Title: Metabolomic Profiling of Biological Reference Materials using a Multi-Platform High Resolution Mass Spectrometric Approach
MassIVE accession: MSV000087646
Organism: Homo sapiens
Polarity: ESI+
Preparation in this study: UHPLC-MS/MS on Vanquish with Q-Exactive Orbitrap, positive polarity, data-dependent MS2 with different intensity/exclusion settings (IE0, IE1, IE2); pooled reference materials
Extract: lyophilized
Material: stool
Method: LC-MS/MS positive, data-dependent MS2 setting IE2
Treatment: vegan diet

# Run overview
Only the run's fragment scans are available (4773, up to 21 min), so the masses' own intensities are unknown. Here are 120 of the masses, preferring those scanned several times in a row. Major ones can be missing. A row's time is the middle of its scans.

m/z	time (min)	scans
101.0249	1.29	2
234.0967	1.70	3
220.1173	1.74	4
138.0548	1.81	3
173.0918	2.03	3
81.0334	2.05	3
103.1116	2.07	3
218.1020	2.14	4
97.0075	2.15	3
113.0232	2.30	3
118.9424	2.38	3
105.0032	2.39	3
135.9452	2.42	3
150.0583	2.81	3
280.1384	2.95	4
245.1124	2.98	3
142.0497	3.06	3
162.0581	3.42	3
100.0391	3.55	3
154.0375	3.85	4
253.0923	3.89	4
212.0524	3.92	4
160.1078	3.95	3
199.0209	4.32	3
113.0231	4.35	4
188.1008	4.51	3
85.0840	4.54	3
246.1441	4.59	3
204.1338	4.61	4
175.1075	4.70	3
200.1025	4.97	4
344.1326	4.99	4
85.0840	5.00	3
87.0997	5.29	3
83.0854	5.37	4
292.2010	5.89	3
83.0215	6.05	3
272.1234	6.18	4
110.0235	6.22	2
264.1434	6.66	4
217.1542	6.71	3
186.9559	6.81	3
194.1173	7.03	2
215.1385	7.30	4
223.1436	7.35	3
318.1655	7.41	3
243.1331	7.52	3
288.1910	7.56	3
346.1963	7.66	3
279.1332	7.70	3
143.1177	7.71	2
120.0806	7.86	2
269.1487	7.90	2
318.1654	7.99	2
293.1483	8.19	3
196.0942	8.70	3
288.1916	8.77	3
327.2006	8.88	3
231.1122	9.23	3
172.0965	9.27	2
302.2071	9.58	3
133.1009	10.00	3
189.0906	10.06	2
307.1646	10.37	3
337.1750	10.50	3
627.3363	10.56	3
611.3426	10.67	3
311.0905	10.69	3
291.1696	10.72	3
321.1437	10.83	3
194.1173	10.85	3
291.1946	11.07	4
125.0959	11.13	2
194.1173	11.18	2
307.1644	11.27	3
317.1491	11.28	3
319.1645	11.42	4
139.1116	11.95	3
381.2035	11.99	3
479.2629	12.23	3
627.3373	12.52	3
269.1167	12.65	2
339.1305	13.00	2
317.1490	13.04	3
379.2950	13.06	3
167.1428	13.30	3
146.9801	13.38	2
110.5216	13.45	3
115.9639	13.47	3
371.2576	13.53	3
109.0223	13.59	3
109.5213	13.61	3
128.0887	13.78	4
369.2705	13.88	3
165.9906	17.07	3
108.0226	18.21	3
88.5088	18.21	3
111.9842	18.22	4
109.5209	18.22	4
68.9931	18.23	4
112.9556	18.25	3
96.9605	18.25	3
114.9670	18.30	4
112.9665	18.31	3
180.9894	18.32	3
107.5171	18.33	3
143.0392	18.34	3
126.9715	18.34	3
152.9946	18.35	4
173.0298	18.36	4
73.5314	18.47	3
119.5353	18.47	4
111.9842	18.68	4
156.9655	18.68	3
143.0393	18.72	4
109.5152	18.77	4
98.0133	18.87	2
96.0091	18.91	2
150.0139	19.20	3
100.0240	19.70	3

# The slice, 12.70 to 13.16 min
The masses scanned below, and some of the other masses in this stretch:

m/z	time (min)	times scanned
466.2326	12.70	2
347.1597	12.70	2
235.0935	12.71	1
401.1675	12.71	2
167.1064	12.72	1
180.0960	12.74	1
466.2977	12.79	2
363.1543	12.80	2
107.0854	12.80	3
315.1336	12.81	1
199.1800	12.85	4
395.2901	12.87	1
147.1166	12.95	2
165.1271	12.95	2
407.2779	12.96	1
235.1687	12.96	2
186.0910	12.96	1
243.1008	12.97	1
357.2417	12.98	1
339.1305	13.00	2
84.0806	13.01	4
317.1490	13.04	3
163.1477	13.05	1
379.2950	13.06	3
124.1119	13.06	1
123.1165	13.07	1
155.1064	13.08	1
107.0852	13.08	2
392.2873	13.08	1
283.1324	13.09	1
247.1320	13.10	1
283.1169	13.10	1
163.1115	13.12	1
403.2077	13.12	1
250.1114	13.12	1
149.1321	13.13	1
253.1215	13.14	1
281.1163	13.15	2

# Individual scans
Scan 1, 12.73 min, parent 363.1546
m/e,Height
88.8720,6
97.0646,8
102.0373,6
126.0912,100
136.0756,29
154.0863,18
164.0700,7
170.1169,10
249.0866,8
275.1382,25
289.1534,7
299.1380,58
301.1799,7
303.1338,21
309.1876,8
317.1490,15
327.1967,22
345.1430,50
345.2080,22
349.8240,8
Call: The ion is C18H23N2O6+. Confidence 0.97.
Peak assignments: 97.0646: C6H9O+; 126.0912: C7H12NO+; 136.0756: C8H10NO+; 154.0863: C8H12NO2+; 164.0700: C9H10NO2+; 170.1169: C9H16NO2+; 249.0866: C12H13N2O4+; 275.1382: C15H19N2O3+ (loss of C3H4O3); 289.1534: C16H21N2O3+ (loss of C2H2O3); 299.1380: C17H19N2O3+ (loss of CH2O2 + H2O); 303.1338: C16H19N2O4+ (loss of C2H4O2); 317.1490: C17H21N2O4+ (loss of CH2O2); 345.1430: C18H21N2O5+ (loss of H2O)

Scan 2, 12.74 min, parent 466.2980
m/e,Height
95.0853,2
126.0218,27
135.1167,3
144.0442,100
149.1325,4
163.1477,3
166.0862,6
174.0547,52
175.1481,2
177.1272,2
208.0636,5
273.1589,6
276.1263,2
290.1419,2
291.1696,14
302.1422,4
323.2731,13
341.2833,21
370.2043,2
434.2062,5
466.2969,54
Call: [M+H-H2O]+ of C26H45NO5S: Taurolithocholic acid, CC(CCC(=O)NCCS(=O)(=O)O)C1CCC2C3CCC4CC(O)CCC4(C)C3CCC12C, or an isomer much like it. Confidence 0.91. Class: Steroids and steroid derivatives.
Peak assignments: 126.0218: C2H8NO3S+; 144.0442: C9H6NO+; 166.0862: C9H12NO2+; 174.0547: C10H8NO2+; 208.0636: C7H14NO4S+; 302.1422: C14H24NO4S+; 323.2731: C24H35+; 341.2833: C24H37O+; 466.2969: C26H44NO4S+ precursor

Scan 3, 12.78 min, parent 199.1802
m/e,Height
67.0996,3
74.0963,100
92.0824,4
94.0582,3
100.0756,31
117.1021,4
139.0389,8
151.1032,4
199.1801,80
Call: Ion C11H23N2O+, likely [M+H]+ of C11H22N2O; structure open. Confidence 0.93. Class: Organic carbonic acids and derivatives.
Chance of each structure for C11H22N2O [M+H]+: 3-cyclohexyl-1,1-diethylurea, CCN(CC)C(=O)NC1CCCCC1: 0.20; none of these: 0.80
Peak assignments: 74.0963: C4H12N+; 100.0756: C5H10NO+ (loss of C6H13N); 117.1021: C5H13N2O+ (loss of C6H10); 199.1801: C11H23N2O+ precursor

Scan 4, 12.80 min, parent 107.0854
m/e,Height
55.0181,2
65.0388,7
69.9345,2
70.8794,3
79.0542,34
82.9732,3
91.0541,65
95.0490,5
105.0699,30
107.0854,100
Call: The ion is C8H11+. Confidence 1.00.
Peak assignments: 65.0388: C5H5+ (loss of C3H6); 79.0542: C6H7+ (loss of C2H4); 91.0541: C7H7+ (loss of CH4); 107.0854: C8H11+ precursor

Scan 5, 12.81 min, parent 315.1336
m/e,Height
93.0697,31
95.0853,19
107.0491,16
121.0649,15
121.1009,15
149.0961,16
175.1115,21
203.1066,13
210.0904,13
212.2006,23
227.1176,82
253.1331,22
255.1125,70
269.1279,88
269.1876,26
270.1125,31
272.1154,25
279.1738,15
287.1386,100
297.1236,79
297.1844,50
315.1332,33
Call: Ion C17H19N2O4+, likely [M+H]+ of C17H18N2O4; structure open. Confidence 0.84.
Chance of each structure for C17H18N2O4 [M+H]+: C=CC1=C(C)C(=O)NC1=Cc1[nH]c(C=O)c(CCC(=O)O)c1C: 0.21; C=CC1=C(C)C(=Cc2[nH]c(C=O)c(CCC(=O)O)c2C)NC1=O: 0.14; none of these: 0.65
Peak assignments: 93.0697: C7H9+; 95.0853: C7H11+; 107.0491: C7H7O+; 121.0649: C8H9O+; 121.1009: C9H13+; 149.0961: C10H13O+; 175.1115: C12H15O+; 203.1066: C13H15O2+; 210.0904: C14H12NO+; 227.1176: C14H15N2O+ (loss of C3H4O3); 253.1331: C16H17N2O+ (loss of CH2O3); 255.1125: C15H15N2O2+ (loss of C2H4O2); 269.1279: C16H17N2O2+ (loss of CH2O2); 270.1125: C16H16NO3+ (loss of CH3NO); 272.1154: C15H16N2O3+•; 287.1386: C16H19N2O3+ (loss of CO); 297.1236: C17H17N2O3+ (loss of H2O); 315.1332: C17H19N2O4+ precursor

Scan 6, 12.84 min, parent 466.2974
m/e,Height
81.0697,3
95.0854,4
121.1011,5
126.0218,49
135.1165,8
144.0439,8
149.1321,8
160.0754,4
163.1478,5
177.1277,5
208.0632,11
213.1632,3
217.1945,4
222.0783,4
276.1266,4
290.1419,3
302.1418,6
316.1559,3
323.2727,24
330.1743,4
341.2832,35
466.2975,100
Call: C26H45NO5S, seen as [M+H-H2O]+. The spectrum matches Taurolithocholic acid, C1CC(C(C)CCC(=O)NCCS(=O)(=O)O)C2(C)CCC3C(CCC4CC(O)CCC43C)C12 (MSI level 2). Class: Lipids and lipid-like molecules / Steroids and steroid derivatives.
Peak assignments: 81.0697: C6H9+; 95.0854: C7H11+; 121.1011: C9H13+; 126.0218: C2H8NO3S+; 135.1165: C10H15+; 149.1321: C11H17+; 163.1478: C12H19+; 177.1277: C12H17O+; 208.0632: C7H14NO4S+; 213.1632: C16H21+; 217.1945: C16H25+; 222.0783: C8H16NO4S+; 276.1266: C12H22NO4S+; 290.1419: C13H24NO4S+; 302.1418: C14H24NO4S+; 323.2727: C24H35+; 341.2832: C24H37O+; 466.2975: C26H44NO4S+ precursor

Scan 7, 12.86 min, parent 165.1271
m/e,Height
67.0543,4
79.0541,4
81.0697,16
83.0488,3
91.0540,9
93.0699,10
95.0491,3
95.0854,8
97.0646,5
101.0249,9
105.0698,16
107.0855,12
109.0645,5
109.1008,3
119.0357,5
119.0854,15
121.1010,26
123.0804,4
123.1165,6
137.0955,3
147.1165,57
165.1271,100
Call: The ion is C11H17O+. Confidence 1.00. Class: Organooxygen compounds.
Peak assignments: 67.0543: C5H7+ (loss of C6H10O); 79.0541: C6H7+ (loss of C5H10O); 81.0697: C6H9+ (loss of C5H8O); 83.0488: C5H7O+ (loss of C6H10); 91.0540: C7H7+ (loss of C4H10O); 93.0699: C7H9+ (loss of C4H8O); 95.0491: C6H7O+ (loss of C5H10); 95.0854: C7H11+ (loss of C4H6O); 97.0646: C6H9O+ (loss of C5H8); 105.0698: C8H9+ (loss of C3H8O); 107.0855: C8H11+ (loss of C3H6O); 109.0645: C7H9O+ (loss of C4H8); 109.1008: C8H13+ (loss of C3H4O); 119.0854: C9H11+ (loss of C2H6O); 121.1010: C9H13+ (loss of C2H4O); 123.0804: C8H11O+ (loss of C3H6); 123.1165: C9H15+ (loss of C2H2O); 137.0955: C9H13O+ (loss of C2H4); 147.1165: C11H15+ (loss of H2O); 165.1271: C11H17O+ precursor

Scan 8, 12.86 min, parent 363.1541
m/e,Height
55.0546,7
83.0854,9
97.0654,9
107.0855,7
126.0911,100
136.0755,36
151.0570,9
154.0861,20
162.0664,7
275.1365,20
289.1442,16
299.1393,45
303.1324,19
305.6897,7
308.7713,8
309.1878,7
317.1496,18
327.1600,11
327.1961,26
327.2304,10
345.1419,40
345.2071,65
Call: The ion is C18H23N2O6+. Confidence 0.97.
Peak assignments: 55.0546: C4H7+; 83.0854: C6H11+; 97.0654: C6H9O+; 107.0855: C8H11+; 126.0911: C7H12NO+; 136.0755: C8H10NO+; 154.0861: C8H12NO2+; 299.1393: C17H19N2O3+ (loss of CH2O2 + H2O); 303.1324: C16H19N2O4+ (loss of C2H4O2); 317.1496: C17H21N2O4+ (loss of CH2O2)

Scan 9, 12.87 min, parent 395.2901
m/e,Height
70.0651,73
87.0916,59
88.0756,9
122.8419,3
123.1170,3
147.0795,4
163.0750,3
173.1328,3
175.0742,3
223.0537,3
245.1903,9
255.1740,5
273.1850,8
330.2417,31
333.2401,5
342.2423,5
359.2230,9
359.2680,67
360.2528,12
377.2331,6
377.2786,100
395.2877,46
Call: Ion C22H39N2O4+, likely [M+H]+ of C22H38N2O4; structure open. Confidence 0.81.
Peak assignments: 70.0651: C4H8N+; 87.0916: C4H11N2+; 88.0756: C4H10NO+; 147.0795: C10H11O+; 245.1903: C17H25O+; 330.2417: C21H32NO2+; 342.2423: C22H32NO2+ (loss of 2 H2O + NH3); 359.2680: C22H35N2O2+ (loss of 2 H2O); 360.2528: C22H34NO3+ (loss of H2O + NH3); 377.2786: C22H37N2O3+ (loss of H2O); 395.2877: C22H39N2O4+ precursor

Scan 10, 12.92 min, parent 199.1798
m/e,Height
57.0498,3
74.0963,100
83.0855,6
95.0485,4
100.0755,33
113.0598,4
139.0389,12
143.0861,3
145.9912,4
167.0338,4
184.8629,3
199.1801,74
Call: Ion C11H23N2O+, likely [M+H]+ of C11H22N2O; structure open. Confidence 0.93. Class: Organic carbonic acids and derivatives.
Chance of each structure for C11H22N2O [M+H]+: 3-cyclohexyl-1,1-diethylurea, CCN(CC)C(=O)NC1CCCCC1: 0.20; none of these: 0.80
Peak assignments: 74.0963: C4H12N+; 83.0855: C6H11+; 100.0755: C5H10NO+ (loss of C6H13N); 199.1801: C11H23N2O+ precursor

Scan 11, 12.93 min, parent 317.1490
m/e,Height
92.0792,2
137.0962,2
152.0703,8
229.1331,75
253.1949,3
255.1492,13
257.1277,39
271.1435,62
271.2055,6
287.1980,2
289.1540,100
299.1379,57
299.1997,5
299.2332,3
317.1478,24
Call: Ion C17H21N2O4+, likely [M+H]+ of C17H20N2O4; structure open. Confidence 0.85. Class: Tetrapyrroles and derivatives.
Chance of each structure for C17H20N2O4 [M+H]+: CCC1=C(C)C(=O)NC1=Cc1[nH]c(C=O)c(CCC(=O)O)c1C (in silico): 0.11; CCC1=C(C)C(=Cc2[nH]c(C=O)c(CCC(=O)O)c2C)NC1=O (in silico): 0.05; none of these: 0.84
Peak assignments: 152.0703: C8H10NO2+; 229.1331: C14H17N2O+ (loss of C3H4O3); 255.1492: C16H19N2O+ (loss of CH2O3); 257.1277: C15H17N2O2+ (loss of C2H4O2); 271.1435: C16H19N2O2+ (loss of CH2O2); 289.1540: C16H21N2O3+ (loss of CO); 299.1379: C17H19N2O3+ (loss of H2O); 317.1478: C17H21N2O4+ precursor

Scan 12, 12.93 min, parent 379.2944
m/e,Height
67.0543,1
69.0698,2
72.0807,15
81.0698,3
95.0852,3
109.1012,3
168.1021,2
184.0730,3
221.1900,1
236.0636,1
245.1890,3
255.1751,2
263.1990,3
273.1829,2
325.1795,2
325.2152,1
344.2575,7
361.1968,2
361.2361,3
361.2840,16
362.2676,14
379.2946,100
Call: The ion is C22H39N2O3+. Confidence 0.99.
Peak assignments: 67.0543: C5H7+; 69.0698: C5H9+; 72.0807: C4H10N+; 81.0698: C6H9+; 95.0852: C7H11+; 109.1012: C8H13+; 168.1021: C9H14NO2+; 221.1900: C15H25O+; 245.1890: C17H25O+; 344.2575: C22H34NO2+ (loss of H2O + NH3); 361.2840: C22H37N2O2+ (loss of H2O); 362.2676: C22H36NO3+ (loss of NH3); 379.2946: C22H39N2O3+ precursor

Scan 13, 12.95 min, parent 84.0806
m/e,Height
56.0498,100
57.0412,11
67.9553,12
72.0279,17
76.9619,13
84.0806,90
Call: Ion C5H10N+, likely [M+H]+ of C5H9N; structure open. Confidence 0.94.
Chance of each structure for C5H9N [M+H]+: Pentanenitrile, CCCCC#N: 0.34; 2-Methylbutyronitrile, CCC(C)C#N: 0.06; 1-methyl-1-azaspiro[2.2]pentane, CN1CC12CC2: 0.03; none of these: 0.57
Peak assignments: 56.0498: C3H6N+ (loss of C2H4); 84.0806: C5H10N+ precursor

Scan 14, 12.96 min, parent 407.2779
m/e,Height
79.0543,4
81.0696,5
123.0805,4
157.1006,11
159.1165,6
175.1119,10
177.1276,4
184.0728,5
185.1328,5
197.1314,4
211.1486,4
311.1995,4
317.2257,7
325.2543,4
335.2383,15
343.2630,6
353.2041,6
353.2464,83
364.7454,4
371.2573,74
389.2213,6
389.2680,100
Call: Ion C24H39O5+, likely [M+H]+ of C24H38O5; structure open. Confidence 0.93. Class: Steroids and steroid derivatives.
Chance of each structure for C24H38O5 [M+H]+: 3alpha,12beta-Dihydroxy-11-oxo-5beta-cholan-24-oic Acid, CC(CCC(=O)O)C1CCC2C3CCC4CC(O)CCC4(C)C3C(=O)C(O)C12C: 0.05; 3-alpha-7-beta-12-keto, CC(CCC(=O)O)C1CCC2C3C(O)CC4CC(O)CCC4(C)C3CC(=O)C12C: 0.05; 3alpha,9alpha-Dihydroxy-11-oxo-5beta-cholan-24-oic Acid, CC(CCC(=O)O)C1CCC2C3CCC4CC(O)CCC4(C)C3(O)C(=O)CC12C: 0.04; CC(CCC(=O)O)C1CCC2C3C(O)C(=O)C4CC(O)CCC4(C)C3CCC12C: 0.03; none of these: 0.83
Peak assignments: 79.0543: C6H7+; 81.0696: C6H9+; 157.1006: C12H13+; 159.1165: C12H15+; 175.1119: C12H15O+; 177.1276: C12H17O+; 185.1328: C14H17+; 211.1486: C16H19+; 311.1995: C21H27O2+; 317.2257: C24H29+; 343.2630: C23H35O2+ (loss of CH2O2 + H2O); 353.2464: C24H33O2+ (loss of 3 H2O); 371.2573: C24H35O3+ (loss of 2 H2O); 389.2680: C24H37O4+ (loss of H2O)

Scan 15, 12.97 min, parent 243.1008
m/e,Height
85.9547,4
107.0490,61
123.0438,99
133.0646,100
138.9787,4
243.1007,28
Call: Likely Equol, Oc1ccc(C2COc3cc(O)ccc3C2)cc1 (C15H14O3, [M+H]+). Confidence 0.90. Class: Isoflavonoids.
Chance of each structure for C15H14O3 [M+H]+: Equol, Oc1ccc(C2COc3cc(O)ccc3C2)cc1: 0.90; none of these: 0.10
Peak assignments: 107.0490: C7H7O+ hydroxybenzyl; 123.0438: C7H7O2+; 133.0646: C9H9O+; 243.1007: C15H15O3+ precursor

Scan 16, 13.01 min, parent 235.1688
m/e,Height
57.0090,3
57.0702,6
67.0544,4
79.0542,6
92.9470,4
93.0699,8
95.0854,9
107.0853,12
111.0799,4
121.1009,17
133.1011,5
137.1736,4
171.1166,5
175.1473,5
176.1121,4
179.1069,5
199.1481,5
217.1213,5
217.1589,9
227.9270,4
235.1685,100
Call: The ion is C15H23O2+. Confidence 1.00.
Peak assignments: 57.0702: C4H9+; 67.0544: C5H7+; 79.0542: C6H7+; 93.0699: C7H9+; 95.0854: C7H11+; 107.0853: C8H11+; 111.0799: C7H11O+; 121.1009: C9H13+; 133.1011: C10H13+; 171.1166: C13H15+; 175.1473: C13H19+ (loss of C2H4O2); 179.1069: C11H15O2+ (loss of C4H8); 199.1481: C15H19+ (loss of 2 H2O); 217.1589: C15H21O+ (loss of H2O); 235.1685: C15H23O2+ precursor

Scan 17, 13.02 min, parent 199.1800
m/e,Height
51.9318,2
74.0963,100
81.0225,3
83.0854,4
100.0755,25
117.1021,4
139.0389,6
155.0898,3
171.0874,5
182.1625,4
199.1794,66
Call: Ion C11H23N2O+, likely [M+H]+ of C11H22N2O; structure open. Confidence 0.93. Class: Organic carbonic acids and derivatives.
Chance of each structure for C11H22N2O [M+H]+: 3-cyclohexyl-1,1-diethylurea, CCN(CC)C(=O)NC1CCCCC1: 0.20; none of these: 0.80
Peak assignments: 74.0963: C4H12N+; 83.0854: C6H11+; 100.0755: C5H10NO+ (loss of C6H13N); 117.1021: C5H13N2O+ (loss of C6H10); 199.1794: C11H23N2O+ precursor

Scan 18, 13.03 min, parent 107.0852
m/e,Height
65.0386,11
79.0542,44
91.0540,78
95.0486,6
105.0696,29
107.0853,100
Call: The ion is C8H11+. Confidence 1.00.
Peak assignments: 65.0386: C5H5+ (loss of C3H6); 79.0542: C6H7+ (loss of C2H4); 91.0540: C7H7+ (loss of CH4); 107.0853: C8H11+ precursor

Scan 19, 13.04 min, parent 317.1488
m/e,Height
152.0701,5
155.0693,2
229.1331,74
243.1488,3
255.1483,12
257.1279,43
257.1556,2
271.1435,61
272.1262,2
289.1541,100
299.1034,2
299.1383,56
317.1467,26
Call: Ion C17H21N2O4+, likely [M+H]+ of C17H20N2O4; structure open. Confidence 0.86. Class: Tetrapyrroles and derivatives.
Chance of each structure for C17H20N2O4 [M+H]+: CCC1=C(C)C(=O)NC1=Cc1[nH]c(C=O)c(CCC(=O)O)c1C (in silico): 0.11; CCC1=C(C)C(=Cc2[nH]c(C=O)c(CCC(=O)O)c2C)NC1=O (in silico): 0.05; none of these: 0.84
Peak assignments: 152.0701: C8H10NO2+; 229.1331: C14H17N2O+ (loss of C3H4O3); 255.1483: C16H19N2O+ (loss of CH2O3); 257.1279: C15H17N2O2+ (loss of C2H4O2); 271.1435: C16H19N2O2+ (loss of CH2O2); 289.1541: C16H21N2O3+ (loss of CO); 299.1383: C17H19N2O3+ (loss of H2O); 317.1467: C17H21N2O4+ precursor

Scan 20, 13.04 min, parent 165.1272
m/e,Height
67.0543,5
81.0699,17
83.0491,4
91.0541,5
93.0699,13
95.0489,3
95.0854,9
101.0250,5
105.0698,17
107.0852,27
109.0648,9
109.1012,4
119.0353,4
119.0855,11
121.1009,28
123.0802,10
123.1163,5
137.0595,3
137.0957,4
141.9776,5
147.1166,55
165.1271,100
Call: The ion is C11H17O+. Confidence 1.00. Class: Organooxygen compounds.
Peak assignments: 67.0543: C5H7+ (loss of C6H10O); 81.0699: C6H9+ (loss of C5H8O); 83.0491: C5H7O+ (loss of C6H10); 91.0541: C7H7+ (loss of C4H10O); 93.0699: C7H9+ (loss of C4H8O); 95.0489: C6H7O+ (loss of C5H10); 95.0854: C7H11+ (loss of C4H6O); 105.0698: C8H9+ (loss of C3H8O); 107.0852: C8H11+ (loss of C3H6O); 109.0648: C7H9O+ (loss of C4H8); 109.1012: C8H13+ (loss of C3H4O); 119.0855: C9H11+ (loss of C2H6O); 121.1009: C9H13+ (loss of C2H4O); 123.0802: C8H11O+ (loss of C3H6); 123.1163: C9H15+ (loss of C2H2O); 137.0957: C9H13O+ (loss of C2H4); 147.1166: C11H15+ (loss of H2O); 165.1271: C11H17O+ precursor

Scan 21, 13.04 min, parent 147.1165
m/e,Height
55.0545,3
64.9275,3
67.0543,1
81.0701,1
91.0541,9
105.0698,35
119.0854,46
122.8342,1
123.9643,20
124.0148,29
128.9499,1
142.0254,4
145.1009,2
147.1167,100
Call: The ion is C11H15+. Confidence 1.00.
Peak assignments: 55.0545: C4H7+ (loss of C7H8); 91.0541: C7H7+ (loss of C4H8); 105.0698: C8H9+ (loss of C3H6); 119.0854: C9H11+ (loss of C2H4); 147.1167: C11H15+ precursor

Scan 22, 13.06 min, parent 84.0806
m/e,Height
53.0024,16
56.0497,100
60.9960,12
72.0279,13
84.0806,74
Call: Ion C5H10N+, likely [M+H]+ of C5H9N; structure open. Confidence 0.92.
Chance of each structure for C5H9N [M+H]+: 2-Methylbutyronitrile, CCC(C)C#N: 0.18; 1-methyl-1-azaspiro[2.2]pentane, CN1CC12CC2: 0.04; none of these: 0.78
Peak assignments: 56.0497: C3H6N+ (loss of C2H4); 84.0806: C5H10N+ precursor

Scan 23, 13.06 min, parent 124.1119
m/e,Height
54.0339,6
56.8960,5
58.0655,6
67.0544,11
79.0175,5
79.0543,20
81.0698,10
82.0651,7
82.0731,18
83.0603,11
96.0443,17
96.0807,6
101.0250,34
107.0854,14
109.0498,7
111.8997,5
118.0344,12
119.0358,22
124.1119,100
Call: The ion is C8H14N+.

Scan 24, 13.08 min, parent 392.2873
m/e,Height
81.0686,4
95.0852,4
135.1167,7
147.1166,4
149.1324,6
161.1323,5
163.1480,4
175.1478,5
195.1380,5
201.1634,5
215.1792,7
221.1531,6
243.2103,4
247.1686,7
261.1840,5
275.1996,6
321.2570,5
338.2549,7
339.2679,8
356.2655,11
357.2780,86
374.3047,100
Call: Neutral losses: 2 H2O to 356.2655. Small ions: 161.1323 C12H17+, 149.1324 C11H17+, 135.1167 C10H15+.

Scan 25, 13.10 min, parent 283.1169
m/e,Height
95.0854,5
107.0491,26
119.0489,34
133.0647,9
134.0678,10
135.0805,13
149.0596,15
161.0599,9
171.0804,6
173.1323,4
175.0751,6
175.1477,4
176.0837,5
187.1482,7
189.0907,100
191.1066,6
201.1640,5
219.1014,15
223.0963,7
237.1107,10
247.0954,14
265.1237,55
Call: Ion C14H19O6+, likely [M+H]+ of C14H18O6; structure open. Confidence 0.82.
Peak assignments: 95.0854: C7H11+; 107.0491: C7H7O+; 119.0489: C8H7O+; 133.0647: C9H9O+; 135.0805: C9H11O+; 149.0596: C9H9O2+; 161.0599: C10H9O2+; 171.0804: C12H11O+; 175.0751: C11H11O2+; 189.0907: C12H13O2+ (loss of C2H6O4); 191.1066: C12H15O2+ (loss of C2H4O4); 219.1014: C13H15O3+ (loss of CH2O2 + H2O); 223.0963: C12H15O4+ (loss of C2H4O2); 247.0954: C14H15O4+ (loss of 2 H2O)

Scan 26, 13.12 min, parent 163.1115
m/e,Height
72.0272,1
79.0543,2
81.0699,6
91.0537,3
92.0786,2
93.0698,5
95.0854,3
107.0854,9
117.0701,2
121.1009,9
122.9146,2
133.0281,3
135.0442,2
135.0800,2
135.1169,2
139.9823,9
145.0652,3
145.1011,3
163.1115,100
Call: The ion is C11H15O+. This ion alone may not settle the call. Confidence 0.98.
Peak assignments: 79.0543: C6H7+ (loss of C5H8O); 81.0699: C6H9+ (loss of C5H6O); 91.0537: C7H7+ (loss of C4H8O); 93.0698: C7H9+ (loss of C4H6O); 95.0854: C7H11+ (loss of C4H4O); 107.0854: C8H11+ (loss of C3H4O); 117.0701: C9H9+ (loss of C2H6O); 121.1009: C9H13+ (loss of C2H2O); 135.0800: C9H11O+ (loss of C2H4); 135.1169: C10H15+ (loss of CO); 145.1011: C11H13+ (loss of H2O); 163.1115: C11H15O+ precursor

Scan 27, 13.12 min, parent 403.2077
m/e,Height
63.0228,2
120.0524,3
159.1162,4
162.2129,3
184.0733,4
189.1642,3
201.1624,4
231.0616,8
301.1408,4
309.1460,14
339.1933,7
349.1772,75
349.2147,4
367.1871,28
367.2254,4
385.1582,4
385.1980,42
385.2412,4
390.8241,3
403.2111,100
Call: Tentative formulas, best first: C18H36KO7+, score 0.31; C21H32NaO6+, score 0.14. Neutral losses: H2O to 385.1980, 2 H2O to 367.1871, 3 H2O to 349.1772.

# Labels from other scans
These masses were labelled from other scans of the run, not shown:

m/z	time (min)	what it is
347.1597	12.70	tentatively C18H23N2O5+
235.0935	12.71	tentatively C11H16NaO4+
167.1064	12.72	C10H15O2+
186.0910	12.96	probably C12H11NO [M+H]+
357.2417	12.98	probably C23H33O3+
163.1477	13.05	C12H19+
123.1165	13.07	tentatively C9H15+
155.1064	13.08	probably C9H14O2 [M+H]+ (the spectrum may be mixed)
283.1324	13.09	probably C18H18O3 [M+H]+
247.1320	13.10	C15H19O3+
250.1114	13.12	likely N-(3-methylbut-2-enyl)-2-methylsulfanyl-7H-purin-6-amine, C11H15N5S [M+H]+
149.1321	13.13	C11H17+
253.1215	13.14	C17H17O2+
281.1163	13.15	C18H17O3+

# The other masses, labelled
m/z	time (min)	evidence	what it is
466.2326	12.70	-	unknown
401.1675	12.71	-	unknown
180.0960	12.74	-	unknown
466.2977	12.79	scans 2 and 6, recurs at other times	Taurolithocholic acid or an isomer, C26H45NO5S [M+H-H2O]+ (perhaps background, or a peak's tail)
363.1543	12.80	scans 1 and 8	C18H23N2O6+
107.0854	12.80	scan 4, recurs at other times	C8H11+ (perhaps background, or a peak's tail)
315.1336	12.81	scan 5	probably C17H18N2O4 [M+H]+
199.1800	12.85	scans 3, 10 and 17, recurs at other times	probably C11H22N2O [M+H]+ (perhaps background, or a peak's tail)
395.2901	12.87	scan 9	probably C22H38N2O4 [M+H]+
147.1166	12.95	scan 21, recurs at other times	C11H15+ (perhaps background, or a peak's tail)
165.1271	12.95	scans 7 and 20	C11H17O+
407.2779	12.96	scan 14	probably C24H38O5 [M+H]+
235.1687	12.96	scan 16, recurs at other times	C15H23O2+ (perhaps background, or a peak's tail)
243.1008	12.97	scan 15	likely Equol, C15H14O3 [M+H]+
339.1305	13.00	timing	probably [M+Na]+ of the molecule that gives 317.1490 (C17H20N2O4)
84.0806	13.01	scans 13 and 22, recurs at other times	probably C5H9N [M+H]+ (perhaps background, or a peak's tail)
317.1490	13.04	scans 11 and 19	probably C17H20N2O4 [M+H]+
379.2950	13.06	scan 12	C22H39N2O3+
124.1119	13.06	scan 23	probably C8H14N+
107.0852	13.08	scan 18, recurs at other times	C8H11+ (perhaps background, or a peak's tail)
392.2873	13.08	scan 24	unknown
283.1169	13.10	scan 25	probably C14H18O6 [M+H]+
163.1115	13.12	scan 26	probably C11H15O+
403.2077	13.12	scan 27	unknown

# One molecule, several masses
- At 13.04 min, 2 masses probably come from one molecule, C17H20N2O4: 317.1490 [M+H]+ and 339.1305 [M+Na]+.